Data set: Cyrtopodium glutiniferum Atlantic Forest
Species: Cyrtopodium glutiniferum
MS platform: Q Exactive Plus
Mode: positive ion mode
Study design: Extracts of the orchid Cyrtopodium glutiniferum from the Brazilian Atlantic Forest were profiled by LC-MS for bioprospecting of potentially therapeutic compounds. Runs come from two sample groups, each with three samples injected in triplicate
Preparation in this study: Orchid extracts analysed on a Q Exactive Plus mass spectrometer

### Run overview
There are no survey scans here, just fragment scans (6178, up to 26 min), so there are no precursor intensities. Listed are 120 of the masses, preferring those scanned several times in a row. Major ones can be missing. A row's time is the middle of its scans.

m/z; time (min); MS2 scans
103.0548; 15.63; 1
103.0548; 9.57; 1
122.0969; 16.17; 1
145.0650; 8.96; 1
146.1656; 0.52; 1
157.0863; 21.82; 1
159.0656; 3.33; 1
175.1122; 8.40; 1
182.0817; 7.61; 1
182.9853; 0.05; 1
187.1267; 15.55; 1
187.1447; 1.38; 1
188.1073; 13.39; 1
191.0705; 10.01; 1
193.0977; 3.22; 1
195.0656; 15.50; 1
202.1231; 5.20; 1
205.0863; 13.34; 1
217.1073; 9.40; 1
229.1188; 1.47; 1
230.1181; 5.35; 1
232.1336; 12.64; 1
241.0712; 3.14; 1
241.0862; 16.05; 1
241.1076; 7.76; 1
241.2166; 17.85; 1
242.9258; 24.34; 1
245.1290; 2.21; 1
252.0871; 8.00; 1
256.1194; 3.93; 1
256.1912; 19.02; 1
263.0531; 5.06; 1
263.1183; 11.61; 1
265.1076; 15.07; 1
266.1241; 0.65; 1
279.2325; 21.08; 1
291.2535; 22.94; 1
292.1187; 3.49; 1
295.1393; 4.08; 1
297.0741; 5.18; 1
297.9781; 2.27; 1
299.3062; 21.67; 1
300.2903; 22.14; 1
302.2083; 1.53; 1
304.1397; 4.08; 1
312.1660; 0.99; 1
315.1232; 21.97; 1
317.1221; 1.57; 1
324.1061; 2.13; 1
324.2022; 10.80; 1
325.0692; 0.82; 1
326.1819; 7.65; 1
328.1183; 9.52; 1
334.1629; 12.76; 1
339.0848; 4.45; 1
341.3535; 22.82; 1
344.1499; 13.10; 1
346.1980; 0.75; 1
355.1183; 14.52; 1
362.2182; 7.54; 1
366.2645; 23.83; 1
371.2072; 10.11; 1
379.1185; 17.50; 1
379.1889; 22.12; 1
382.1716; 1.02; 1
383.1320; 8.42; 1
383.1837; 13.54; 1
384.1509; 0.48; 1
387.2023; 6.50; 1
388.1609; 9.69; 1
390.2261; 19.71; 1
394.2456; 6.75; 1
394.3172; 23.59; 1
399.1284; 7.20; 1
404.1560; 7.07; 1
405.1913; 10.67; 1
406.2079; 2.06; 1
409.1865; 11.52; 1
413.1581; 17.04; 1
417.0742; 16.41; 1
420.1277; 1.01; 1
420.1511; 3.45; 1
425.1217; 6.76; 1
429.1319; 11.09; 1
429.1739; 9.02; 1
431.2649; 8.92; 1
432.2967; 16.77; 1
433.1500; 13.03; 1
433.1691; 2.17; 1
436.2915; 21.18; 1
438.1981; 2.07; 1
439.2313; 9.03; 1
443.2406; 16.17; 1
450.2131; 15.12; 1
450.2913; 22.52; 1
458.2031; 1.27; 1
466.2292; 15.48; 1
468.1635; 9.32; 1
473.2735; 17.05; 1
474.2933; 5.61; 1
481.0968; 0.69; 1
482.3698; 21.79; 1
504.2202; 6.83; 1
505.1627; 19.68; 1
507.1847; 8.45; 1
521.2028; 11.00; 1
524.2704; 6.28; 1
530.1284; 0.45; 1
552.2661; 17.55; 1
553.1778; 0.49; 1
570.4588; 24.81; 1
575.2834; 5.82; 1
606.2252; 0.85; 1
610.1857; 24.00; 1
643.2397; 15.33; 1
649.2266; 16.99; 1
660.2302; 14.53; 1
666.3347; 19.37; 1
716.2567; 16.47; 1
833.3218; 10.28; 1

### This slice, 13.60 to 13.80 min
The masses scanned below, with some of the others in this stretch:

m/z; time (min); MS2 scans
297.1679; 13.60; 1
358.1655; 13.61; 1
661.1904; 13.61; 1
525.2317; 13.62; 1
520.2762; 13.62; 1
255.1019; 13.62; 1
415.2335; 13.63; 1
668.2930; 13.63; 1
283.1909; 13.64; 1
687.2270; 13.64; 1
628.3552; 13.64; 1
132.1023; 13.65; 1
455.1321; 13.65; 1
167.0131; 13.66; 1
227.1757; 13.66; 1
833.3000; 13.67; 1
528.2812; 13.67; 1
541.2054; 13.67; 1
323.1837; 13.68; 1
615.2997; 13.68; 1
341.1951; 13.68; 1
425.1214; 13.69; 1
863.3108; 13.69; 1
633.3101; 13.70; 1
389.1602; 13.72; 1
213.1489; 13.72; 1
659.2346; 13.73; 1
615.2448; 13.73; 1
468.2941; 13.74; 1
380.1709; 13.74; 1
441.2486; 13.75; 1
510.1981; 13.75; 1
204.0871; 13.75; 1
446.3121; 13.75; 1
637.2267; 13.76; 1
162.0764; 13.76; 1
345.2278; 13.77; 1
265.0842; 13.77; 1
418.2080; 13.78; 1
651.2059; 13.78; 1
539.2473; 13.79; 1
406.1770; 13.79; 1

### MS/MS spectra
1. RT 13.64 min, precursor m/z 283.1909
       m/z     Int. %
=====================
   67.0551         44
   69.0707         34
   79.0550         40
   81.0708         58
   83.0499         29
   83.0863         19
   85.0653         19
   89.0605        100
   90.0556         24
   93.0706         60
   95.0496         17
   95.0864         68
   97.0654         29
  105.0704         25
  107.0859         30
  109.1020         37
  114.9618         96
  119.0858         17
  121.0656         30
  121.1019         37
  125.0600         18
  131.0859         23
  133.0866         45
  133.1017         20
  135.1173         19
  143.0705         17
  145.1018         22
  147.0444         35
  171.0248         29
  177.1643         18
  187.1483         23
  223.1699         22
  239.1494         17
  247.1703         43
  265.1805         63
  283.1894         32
Likely formula C16H26O4 ([M+H]+, ion C16H27O4+). (p = 0.86).
Peaks:
- 67.0551: C5H7+
- 69.0707: C5H9+
- 79.0550: C6H7+
- 81.0708: C6H9+
- 83.0499: C5H7O+
- 83.0863: C6H11+
- 85.0653: C5H9O+
- 93.0706: C7H9+
- 95.0496: C6H7O+
- 95.0864: C7H11+
- 97.0654: C6H9O+
- 105.0704: C8H9+
- 107.0859: C8H11+
- 109.1020: C8H13+
- 119.0858: C9H11+
- 121.0656: C8H9O+
- 121.1019: C9H13+
- 125.0600: C7H9O2+
- 131.0859: C10H11+
- 133.1017: C10H13+
- 135.1173: C10H15+
- 143.0705: C7H11O3+
- 145.1018: C11H13+
- 147.0444: C9H7O2+
- 177.1643: C13H21+
- 187.1483: C14H19+
- 223.1699: C14H23O2+ (C2H4O2 lost)
- 247.1703: C16H23O2+ (2 H2O lost)
- 265.1805: C16H25O3+ (H2O lost)
- 283.1894: precursor

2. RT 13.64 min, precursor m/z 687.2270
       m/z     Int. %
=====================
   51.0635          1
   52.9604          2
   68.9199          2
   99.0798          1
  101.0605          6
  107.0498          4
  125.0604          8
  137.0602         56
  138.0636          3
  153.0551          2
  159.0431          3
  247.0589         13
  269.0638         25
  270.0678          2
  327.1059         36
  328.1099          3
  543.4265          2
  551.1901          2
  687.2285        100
Likely formula C32H40O15 ([M+Na]+, ion C32H40NaO15+). (p = 0.87).
Peaks:
- 101.0605: C5H9O2+
- 107.0498: C7H7O+
- 125.0604: C7H9O2+
- 137.0602: C8H9O2+
- 153.0551: C8H9O3+
- 159.0431: C8H8NaO2+
- 247.0589: C11H12NaO5+
- 269.0638: C10H14NaO7+
- 327.1059: C13H20NaO8+
- 687.2285: precursor

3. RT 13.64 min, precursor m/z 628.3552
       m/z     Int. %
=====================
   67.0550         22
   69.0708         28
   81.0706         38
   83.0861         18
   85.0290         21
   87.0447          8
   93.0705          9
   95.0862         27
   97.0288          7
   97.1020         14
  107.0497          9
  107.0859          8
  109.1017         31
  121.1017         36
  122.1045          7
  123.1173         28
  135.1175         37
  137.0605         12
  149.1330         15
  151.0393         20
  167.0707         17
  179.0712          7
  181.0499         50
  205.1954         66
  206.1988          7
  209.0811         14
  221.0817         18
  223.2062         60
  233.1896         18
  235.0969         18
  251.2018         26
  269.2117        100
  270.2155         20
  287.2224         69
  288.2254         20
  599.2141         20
Likely formula C28H50O14 ([M+NH4]+, ion C28H54NO14+). (p = 0.96).
Candidates for C28H50O14 [M+NH4]+, with the chance of each:
- O=C(CCCCCCCCCCCCCCC(=O)OC1OC(CO)C(O)C(O)C1O)OC1OC(CO)C(O)C(O)C1O (in silico): 0.09
- O=C(O)CCCCCCCCCCCCCCC(=O)OC1OC(CO)C(O)C(O)C1OC1OC(CO)C(O)C(O)C1O (in silico): 0.03
- something else: 0.88
Peaks:
- 67.0550: C5H7+
- 69.0708: C5H9+
- 81.0706: C6H9+
- 83.0861: C6H11+
- 85.0290: C4H5O2+
- 87.0447: C4H7O2+
- 93.0705: C7H9+
- 95.0862: C7H11+
- 97.0288: C5H5O2+
- 97.1020: C7H13+
- 107.0497: C7H7O+
- 107.0859: C8H11+
- 109.1017: C8H13+
- 121.1017: C9H13+
- 123.1173: C9H15+
- 135.1175: C10H15+
- 137.0605: C8H9O2+
- 149.1330: C11H17+
- 151.0393: C8H7O3+
- 167.0707: C9H11O3+
- 179.0712: C10H11O3+
- 181.0499: C9H9O4+
- 205.1954: C15H25+
- 209.0811: C11H13O4+
- 221.0817: C12H13O4+
- 223.2062: C15H27O+
- 235.0969: C13H15O4+
- 251.2018: C16H27O2+
- 269.2117: C16H29O3+
- 287.2224: C16H31O4+

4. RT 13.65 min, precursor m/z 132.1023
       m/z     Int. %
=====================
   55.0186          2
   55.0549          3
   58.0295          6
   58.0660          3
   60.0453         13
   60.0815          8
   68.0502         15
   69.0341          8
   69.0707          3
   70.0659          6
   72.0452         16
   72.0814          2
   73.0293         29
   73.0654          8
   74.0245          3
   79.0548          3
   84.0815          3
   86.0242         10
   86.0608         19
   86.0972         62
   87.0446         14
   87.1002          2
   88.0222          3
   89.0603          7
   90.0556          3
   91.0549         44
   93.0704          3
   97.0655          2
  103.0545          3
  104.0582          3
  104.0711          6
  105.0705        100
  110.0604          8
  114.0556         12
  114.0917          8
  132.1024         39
Likely formula C6H13NO2 ([M+H]+, ion C6H14NO2+). (p = 0.98).
Peaks:
- 58.0295: C2H4NO+ (C4H10O lost)
- 60.0453: C2H6NO+ (C4H8O lost)
- 60.0815: C3H10N+ (C3H4O2 lost)
- 68.0502: C4H6N+
- 69.0341: C4H5O+
- 70.0659: C4H8N+ (C2H6O2 lost)
- 72.0452: C3H6NO+ (C3H8O lost)
- 73.0293: C3H5O2+ (C3H9N lost)
- 73.0654: C4H9O+ (C2H5NO lost)
- 86.0608: C4H8NO+ (C2H6O lost)
- 86.0972: C5H12N+ (CH2O2 lost)
- 87.0446: C4H7O2+ (C2H7N lost)
- 89.0603: C4H9O2+ (C2H5N lost)
- 104.0711: C4H10NO2+ (C2H4 lost)
- 114.0917: C6H12NO+ (H2O lost)
- 132.1024: precursor

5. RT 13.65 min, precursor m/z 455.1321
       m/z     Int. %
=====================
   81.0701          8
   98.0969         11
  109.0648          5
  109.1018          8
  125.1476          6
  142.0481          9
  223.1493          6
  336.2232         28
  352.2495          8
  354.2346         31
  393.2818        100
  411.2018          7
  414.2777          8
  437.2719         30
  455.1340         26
Fragments with one fitting formula: 109.1018 C8H13+, 98.0969 C6H12N+, 81.0701 C6H9+.

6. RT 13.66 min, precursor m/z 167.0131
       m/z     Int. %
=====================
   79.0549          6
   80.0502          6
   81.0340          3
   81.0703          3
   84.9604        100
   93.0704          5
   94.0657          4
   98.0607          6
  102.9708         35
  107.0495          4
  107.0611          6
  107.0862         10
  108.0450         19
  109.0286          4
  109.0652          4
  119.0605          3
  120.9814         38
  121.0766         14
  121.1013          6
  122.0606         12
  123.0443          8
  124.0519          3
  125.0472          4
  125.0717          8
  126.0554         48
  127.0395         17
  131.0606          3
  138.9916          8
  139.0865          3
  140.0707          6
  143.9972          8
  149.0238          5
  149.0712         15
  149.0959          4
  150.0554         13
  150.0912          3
Likely calcium adduct ion: CaC5H7N2O2+. (p = 0.65)

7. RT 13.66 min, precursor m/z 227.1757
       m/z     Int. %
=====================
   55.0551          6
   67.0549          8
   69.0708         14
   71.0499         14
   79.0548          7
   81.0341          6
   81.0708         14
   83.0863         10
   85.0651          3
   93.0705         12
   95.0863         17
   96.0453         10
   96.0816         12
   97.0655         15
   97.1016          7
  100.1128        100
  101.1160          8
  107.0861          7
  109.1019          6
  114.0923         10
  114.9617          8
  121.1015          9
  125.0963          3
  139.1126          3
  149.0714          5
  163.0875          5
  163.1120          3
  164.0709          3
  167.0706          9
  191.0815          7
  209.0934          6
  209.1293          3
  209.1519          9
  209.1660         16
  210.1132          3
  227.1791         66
Ranked ion formulas (unconfirmed): C12H23N2O2+ 0.90. Assuming C12H23N2O2+: fragment formulas: 209.1660 C12H21N2O+, 121.1015 C9H13+, 114.0923 C6H12NO+, 109.1019 C8H13+, 107.0861 C8H11+, 100.1128 C6H14N+, 97.1016 C7H13+, 97.0655 C6H9O+, 96.0816 C6H10N+, 96.0453 C5H6NO+, 95.0863 C7H11+, 93.0705 C7H9+, 83.0863 C6H11+, 81.0708 C6H9+, 81.0341 C5H5O+, 79.0548 C6H7+, 71.0499 C4H7O+, 69.0708 C5H9+, 67.0549 C5H7+, 55.0551 C4H7+. Mass differences fit H2O to 209.1660.

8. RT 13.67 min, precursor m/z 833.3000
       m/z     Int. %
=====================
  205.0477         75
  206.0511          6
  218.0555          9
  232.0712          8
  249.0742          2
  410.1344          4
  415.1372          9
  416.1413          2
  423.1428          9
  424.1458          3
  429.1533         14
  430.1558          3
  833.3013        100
[M+Na]+ of C42H50O16; a weak lead is COc1cc(C(O)C(CO)Oc2c(OC)cc(C(O)C(CO)Oc3c(OC)cc(C4Oc5c(OC)cc(C=CCO)cc5C4CO)cc3OC)cc2OC)ccc1O or something close to it. (p = 0.51).
Candidates for C42H50O16 [M+Na]+, with the chance of each:
- COc1cc(C(O)C(CO)Oc2c(OC)cc(C(O)C(CO)Oc3c(OC)cc(C4Oc5c(OC)cc(C=CCO)cc5C4CO)cc3OC)cc2OC)ccc1O: 0.32
- COc1cc(C(O)C(CO)Oc2c(OC)cc(C3OCC4C(c5cc(OC)c(OC(CO)C(O)c6ccc(O)c(OC)c6)c(OC)c5)OCC34)cc2OC)ccc1O: 0.05
- Phyllostadimer A, COc1cc(C(O)C2COC(c3cc(OC)c(O)c(OC)c3)C(C3COC(C(O)c4ccc(O)c(OC)c4)COC3c3cc(OC)c(O)c(OC)c3)CO2)ccc1O: 0.04
- COc1cc(C(O)C(CO)Oc2c(OC)cc(C3OCC4C(c5cc(OC)c(OC(CO)C(O)c6cccc(O)c6OC)c(OC)c5)OCC34)cc2OC)ccc1O: 0.04
- something else: 0.55
Peaks:
- 205.0477: C9H10NaO4+
- 218.0555: C10H11NaO4+•
- 232.0712: C11H13NaO4+•
- 423.1428: C22H24NaO7+
- 429.1533: C21H26NaO8+
- 833.3013: precursor

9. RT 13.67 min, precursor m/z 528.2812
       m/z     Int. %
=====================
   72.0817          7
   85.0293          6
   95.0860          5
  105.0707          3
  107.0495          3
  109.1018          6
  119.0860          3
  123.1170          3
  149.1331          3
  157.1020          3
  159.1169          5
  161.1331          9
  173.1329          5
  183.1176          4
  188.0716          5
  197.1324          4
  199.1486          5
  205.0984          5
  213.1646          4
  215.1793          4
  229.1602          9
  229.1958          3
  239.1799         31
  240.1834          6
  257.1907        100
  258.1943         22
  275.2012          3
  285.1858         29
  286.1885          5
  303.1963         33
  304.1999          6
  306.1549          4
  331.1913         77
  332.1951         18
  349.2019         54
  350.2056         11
Likely formula C26H38O10 ([M+NH4]+, ion C26H42NO10+). (p = 0.99). Likely class: Prenol lipids.
Peaks:
- 85.0293: C4H5O2+
- 95.0860: C7H11+
- 109.1018: C8H13+
- 159.1169: C12H15+
- 161.1331: C12H17+
- 173.1329: C13H17+
- 188.0716: C11H10NO2+
- 199.1486: C15H19+
- 213.1646: C16H21+
- 229.1602: C16H21O+
- 239.1799: C18H23+
- 257.1907: C18H25O+
- 285.1858: C19H25O2+
- 303.1963: C19H27O3+
- 331.1913: C20H27O4+
- 349.2019: C20H29O5+

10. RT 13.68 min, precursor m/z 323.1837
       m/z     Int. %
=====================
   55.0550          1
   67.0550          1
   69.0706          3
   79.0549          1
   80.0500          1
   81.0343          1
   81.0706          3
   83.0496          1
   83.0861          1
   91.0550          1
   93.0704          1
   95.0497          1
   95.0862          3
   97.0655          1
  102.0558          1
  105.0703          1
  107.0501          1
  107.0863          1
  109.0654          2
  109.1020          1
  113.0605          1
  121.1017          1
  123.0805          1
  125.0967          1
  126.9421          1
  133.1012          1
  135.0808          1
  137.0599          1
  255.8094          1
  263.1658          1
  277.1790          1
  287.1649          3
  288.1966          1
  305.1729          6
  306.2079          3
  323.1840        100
Likely formula C16H28O5 ([M+Na]+, ion C16H28NaO5+). (p = 0.91).
Peaks:
- 55.0550: C4H7+
- 67.0550: C5H7+
- 69.0706: C5H9+
- 79.0549: C6H7+
- 81.0343: C5H5O+
- 81.0706: C6H9+
- 83.0496: C5H7O+
- 83.0861: C6H11+
- 91.0550: C7H7+
- 93.0704: C7H9+
- 95.0497: C6H7O+
- 95.0862: C7H11+
- 97.0655: C6H9O+
- 105.0703: C8H9+
- 107.0501: C7H7O+
- 107.0863: C8H11+
- 109.0654: C7H9O+
- 109.1020: C8H13+
- 113.0605: C6H9O2+
- 121.1017: C9H13+
- 123.0805: C8H11O+
- 125.0967: C8H13O+
- 133.1012: C10H13+
- 135.0808: C9H11O+
- 137.0599: C8H9O2+
- 263.1658: C16H23O3+
- 277.1790: C15H26NaO3+ (CH2O2 lost)
- 323.1840: precursor

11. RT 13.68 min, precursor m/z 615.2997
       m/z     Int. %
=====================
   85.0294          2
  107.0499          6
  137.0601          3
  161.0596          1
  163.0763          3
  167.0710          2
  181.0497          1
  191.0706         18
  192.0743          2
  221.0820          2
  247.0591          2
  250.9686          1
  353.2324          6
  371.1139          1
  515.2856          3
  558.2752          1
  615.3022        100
Tentative composition C28H48NaO13+. Another ion of the same compound would help confirm this. (p = 0.61).
Peaks:
- 85.0294: C4H5O2+
- 107.0499: C7H7O+
- 137.0601: C8H9O2+
- 163.0763: C10H11O2+
- 167.0710: C9H11O3+
- 181.0497: C9H9O4+
- 191.0706: C11H11O3+
- 221.0820: C12H13O4+
- 247.0591: C11H12NaO5+
- 353.2324: C18H34NaO5+
- 515.2856: C24H44NaO10+
- 615.3022: precursor

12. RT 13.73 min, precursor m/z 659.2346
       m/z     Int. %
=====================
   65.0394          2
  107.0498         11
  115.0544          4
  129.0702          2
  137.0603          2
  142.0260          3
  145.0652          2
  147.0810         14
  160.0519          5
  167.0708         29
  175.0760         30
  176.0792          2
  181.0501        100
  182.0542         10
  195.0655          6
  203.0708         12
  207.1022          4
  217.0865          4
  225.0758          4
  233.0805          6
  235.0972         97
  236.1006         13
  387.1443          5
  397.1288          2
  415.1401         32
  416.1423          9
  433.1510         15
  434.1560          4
Likely formula C33H38O14 ([M+H]+, ion C33H39O14+). (p = 0.96). Likely class: Furanoid lignans.
Peaks:
- 107.0498: C7H7O+
- 147.0810: C10H11O+
- 167.0708: C9H11O3+
- 175.0760: C11H11O2+
- 181.0501: C9H9O4+
- 195.0655: C10H11O4+
- 203.0708: C12H11O3+
- 207.1022: C12H15O3+
- 217.0865: C13H13O3+
- 235.0972: C13H15O4+
- 415.1401: C22H23O8+
- 433.1510: C22H25O9+

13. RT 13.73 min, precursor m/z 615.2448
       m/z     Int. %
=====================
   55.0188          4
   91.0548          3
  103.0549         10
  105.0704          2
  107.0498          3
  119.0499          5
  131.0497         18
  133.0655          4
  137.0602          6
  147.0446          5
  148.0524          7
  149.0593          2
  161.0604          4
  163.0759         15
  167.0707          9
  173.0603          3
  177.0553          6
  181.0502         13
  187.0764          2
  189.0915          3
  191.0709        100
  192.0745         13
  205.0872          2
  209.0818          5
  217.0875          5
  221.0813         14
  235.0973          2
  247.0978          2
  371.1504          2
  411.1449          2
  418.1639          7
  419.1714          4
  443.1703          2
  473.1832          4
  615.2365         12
Likely formula C32H38O12 ([M+H]+, ion C32H39O12+). (p = 0.98). Likely class: Furanoid lignans.
Candidates for C32H38O12 [M+H]+, with the chance of each:
- buddlenol C, COc1cc(C(O)C(CO)Oc2c(OC)cc(C3OCC4C(c5cc(OC)c(O)c(OC)c5)OCC34)cc2OC)ccc1O: 0.18
- something else: 0.82
Peaks:
- 55.0188: C3H3O+
- 103.0549: C8H7+
- 119.0499: C8H7O+
- 131.0497: C9H7O+
- 137.0602: C8H9O2+
- 147.0446: C9H7O2+
- 163.0759: C10H11O2+
- 167.0707: C9H11O3+
- 177.0553: C10H9O3+
- 181.0502: C9H9O4+
- 191.0709: C11H11O3+
- 209.0818: C11H13O4+
- 217.0875: C13H13O3+
- 221.0813: C12H13O4+
- 419.1714: C22H27O8+

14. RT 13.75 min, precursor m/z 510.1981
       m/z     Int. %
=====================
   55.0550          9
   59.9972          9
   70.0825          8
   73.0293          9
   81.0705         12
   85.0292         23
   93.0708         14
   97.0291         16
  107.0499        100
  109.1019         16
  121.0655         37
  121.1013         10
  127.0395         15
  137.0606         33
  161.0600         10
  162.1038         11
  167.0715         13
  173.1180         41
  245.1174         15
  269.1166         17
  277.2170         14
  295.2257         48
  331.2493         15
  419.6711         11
Likely formula C24H28O11 ([M+NH4]+, ion C24H32NO11+). (p = 0.72).
Peaks:
- 55.0550: C4H7+
- 73.0293: C3H5O2+
- 81.0705: C6H9+
- 85.0292: C4H5O2+
- 93.0708: C7H9+
- 97.0291: C5H5O2+
- 107.0499: C7H7O+
- 109.1019: C8H13+
- 121.0655: C8H9O+
- 121.1013: C9H13+
- 127.0395: C6H7O3+
- 137.0606: C8H9O2+
- 161.0600: C10H9O2+
- 167.0715: C9H11O3+
- 173.1180: C9H17O3+
- 277.2170: C18H29O2+

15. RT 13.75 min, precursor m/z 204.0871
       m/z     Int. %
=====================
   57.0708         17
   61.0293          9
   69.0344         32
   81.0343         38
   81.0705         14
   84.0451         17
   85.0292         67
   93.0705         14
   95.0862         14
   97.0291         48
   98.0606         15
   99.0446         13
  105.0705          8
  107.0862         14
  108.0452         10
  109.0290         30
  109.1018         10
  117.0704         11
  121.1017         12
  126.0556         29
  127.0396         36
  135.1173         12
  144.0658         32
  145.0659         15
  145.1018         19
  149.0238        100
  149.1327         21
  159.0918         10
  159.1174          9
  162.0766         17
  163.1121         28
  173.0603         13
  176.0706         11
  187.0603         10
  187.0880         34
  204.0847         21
Ion formula C8H14NO5+; adduct and structure open. (p = 0.99).
Peaks:
- 57.0708: C4H9+
- 61.0293: C2H5O2+
- 69.0344: C4H5O+
- 81.0343: C5H5O+
- 81.0705: C6H9+
- 84.0451: C4H6NO+
- 85.0292: C4H5O2+
- 93.0705: C7H9+
- 95.0862: C7H11+
- 97.0291: C5H5O2+
- 98.0606: C5H8NO+
- 99.0446: C5H7O2+
- 108.0452: C6H6NO+
- 109.0290: C6H5O2+
- 126.0556: C6H8NO2+ (C2H6O3 lost)
- 127.0396: C6H7O3+ (C2H7NO2 lost)
- 144.0658: C6H10NO3+ (C2H4O2 lost)
- 162.0766: C6H12NO4+ (C2H2O lost)
- 187.0603: C8H11O5+ (NH3 lost)

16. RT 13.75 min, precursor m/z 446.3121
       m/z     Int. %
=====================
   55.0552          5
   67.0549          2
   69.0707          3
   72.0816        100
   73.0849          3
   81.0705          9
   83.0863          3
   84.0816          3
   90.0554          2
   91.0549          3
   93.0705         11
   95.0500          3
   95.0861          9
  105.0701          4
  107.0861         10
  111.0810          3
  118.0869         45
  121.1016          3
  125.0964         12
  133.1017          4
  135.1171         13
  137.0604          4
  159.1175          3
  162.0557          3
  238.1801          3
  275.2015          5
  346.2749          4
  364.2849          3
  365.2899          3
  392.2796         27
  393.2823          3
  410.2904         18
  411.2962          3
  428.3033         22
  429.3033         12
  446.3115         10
Likely formula C23H43NO7 ([M+H]+, ion C23H44NO7+). (p = 0.78).
Peaks:
- 55.0552: C4H7+
- 72.0816: C4H10N+
- 81.0705: C6H9+
- 93.0705: C7H9+
- 95.0861: C7H11+
- 107.0861: C8H11+
- 118.0869: C5H12NO2+
- 125.0964: C8H13O+
- 135.1171: C10H15+
- 346.2749: C22H36NO2+
- 428.3033: C23H42NO6+ (H2O lost)
- 446.3115: precursor

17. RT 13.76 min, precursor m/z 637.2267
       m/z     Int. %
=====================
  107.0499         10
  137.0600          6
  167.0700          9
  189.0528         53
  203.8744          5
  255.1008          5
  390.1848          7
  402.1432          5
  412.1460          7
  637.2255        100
Appears at about the same time as scan 13, and the two masses fit one molecule, C32H38O12, as [M+H]+ there and [M+Na]+ here. So this ion is probably C32H38NaO12+.
Peaks:
- 107.0499: C7H7O+
- 137.0600: C8H9O2+
- 189.0528: C9H10NaO3+
- 255.1008: C14H16NaO3+
- 390.1848: C25H26O4+•
- 637.2255: precursor

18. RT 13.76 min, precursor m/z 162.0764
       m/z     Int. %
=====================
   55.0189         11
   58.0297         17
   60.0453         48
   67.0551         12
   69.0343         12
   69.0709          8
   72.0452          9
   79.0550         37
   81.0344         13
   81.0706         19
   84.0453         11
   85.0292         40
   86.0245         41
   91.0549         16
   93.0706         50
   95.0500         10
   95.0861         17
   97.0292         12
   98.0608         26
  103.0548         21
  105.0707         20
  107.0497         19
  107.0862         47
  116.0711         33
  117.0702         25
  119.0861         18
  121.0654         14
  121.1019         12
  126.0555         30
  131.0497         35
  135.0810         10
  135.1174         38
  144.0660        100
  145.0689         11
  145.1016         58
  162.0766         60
Ion formula C6H12NO4+; adduct and structure open.

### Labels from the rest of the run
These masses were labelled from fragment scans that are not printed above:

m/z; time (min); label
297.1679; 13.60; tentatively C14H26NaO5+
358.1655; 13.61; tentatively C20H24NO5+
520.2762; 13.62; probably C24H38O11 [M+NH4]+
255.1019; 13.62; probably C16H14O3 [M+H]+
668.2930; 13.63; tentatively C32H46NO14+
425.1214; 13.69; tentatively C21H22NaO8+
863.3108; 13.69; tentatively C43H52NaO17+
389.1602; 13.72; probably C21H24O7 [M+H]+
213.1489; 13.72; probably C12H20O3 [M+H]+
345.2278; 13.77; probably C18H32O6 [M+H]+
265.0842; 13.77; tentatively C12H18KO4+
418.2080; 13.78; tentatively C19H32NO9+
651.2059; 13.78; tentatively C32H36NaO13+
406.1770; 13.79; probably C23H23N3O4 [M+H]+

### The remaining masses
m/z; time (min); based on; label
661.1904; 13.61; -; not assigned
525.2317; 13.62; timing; probably [M+Na]+ of the molecule that gives 520.2762 (C24H38O11)
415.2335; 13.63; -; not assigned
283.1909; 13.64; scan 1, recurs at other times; probably C16H26O4 [M+H]+ (perhaps background, or a peak's tail)
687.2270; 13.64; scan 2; probably C32H40O15 [M+Na]+
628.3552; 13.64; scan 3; probably C28H50O14 [M+NH4]+
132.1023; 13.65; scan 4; probably C6H13NO2 [M+H]+
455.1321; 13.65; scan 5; not assigned
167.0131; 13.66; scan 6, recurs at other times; probably a calcium adduct ion (perhaps background, or a peak's tail)
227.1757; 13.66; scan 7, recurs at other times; not assigned (perhaps background, or a peak's tail)
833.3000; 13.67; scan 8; tentatively COc1cc(C(O)C(CO)Oc2c(OC)cc(C(O)C(CO)Oc3c(OC)cc(C4Oc5c(OC)cc(C=CCO)cc5C4CO)cc3OC)cc2OC)ccc1O or an isomer, C42H50O16 [M+Na]+
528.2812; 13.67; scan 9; probably C26H38O10 [M+NH4]+
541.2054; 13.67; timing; probably [M+K]+ of the molecule that gives 520.2762 (C24H38O11)
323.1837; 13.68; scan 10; probably C16H28O5 [M+Na]+
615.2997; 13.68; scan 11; tentatively C28H48NaO13+
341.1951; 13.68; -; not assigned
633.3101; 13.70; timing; probably [M+Na]+ of the molecule that gives 628.3552 (C28H50O14)
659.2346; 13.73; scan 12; probably C33H38O14 [M+H]+
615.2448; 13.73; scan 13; probably C32H38O12 [M+H]+
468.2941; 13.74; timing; probably [M+Na]+ of the molecule that gives 446.3121 (C23H43NO7)
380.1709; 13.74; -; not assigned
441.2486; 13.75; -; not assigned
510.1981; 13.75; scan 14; probably C24H28O11 [M+NH4]+
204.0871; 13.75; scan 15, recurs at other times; C8H14NO5+ (perhaps background, or a peak's tail)
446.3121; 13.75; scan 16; probably C23H43NO7 [M+H]+
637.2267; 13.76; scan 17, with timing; probably [M+Na]+ of the molecule that gives 615.2448 (C32H38O12)
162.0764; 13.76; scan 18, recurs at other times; probably C6H12NO4+ (perhaps background, or a peak's tail)
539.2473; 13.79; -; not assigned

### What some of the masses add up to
- At 13.62 min, 3 masses probably come from one molecule, C24H38O11: 520.2762 [M+NH4]+, 525.2317 [M+Na]+ and 541.2054 [M+K]+.
- At 13.64 min, 2 masses probably come from one molecule, C28H50O14: 628.3552 [M+NH4]+ and 633.3101 [M+Na]+.
- At 13.73 min, 2 masses probably come from one molecule, C32H38O12: 615.2448 [M+H]+ and 637.2267 [M+Na]+.
- At 13.75 min, 2 masses probably come from one molecule, C23H43NO7: 446.3121 [M+H]+ and 468.2941 [M+Na]+.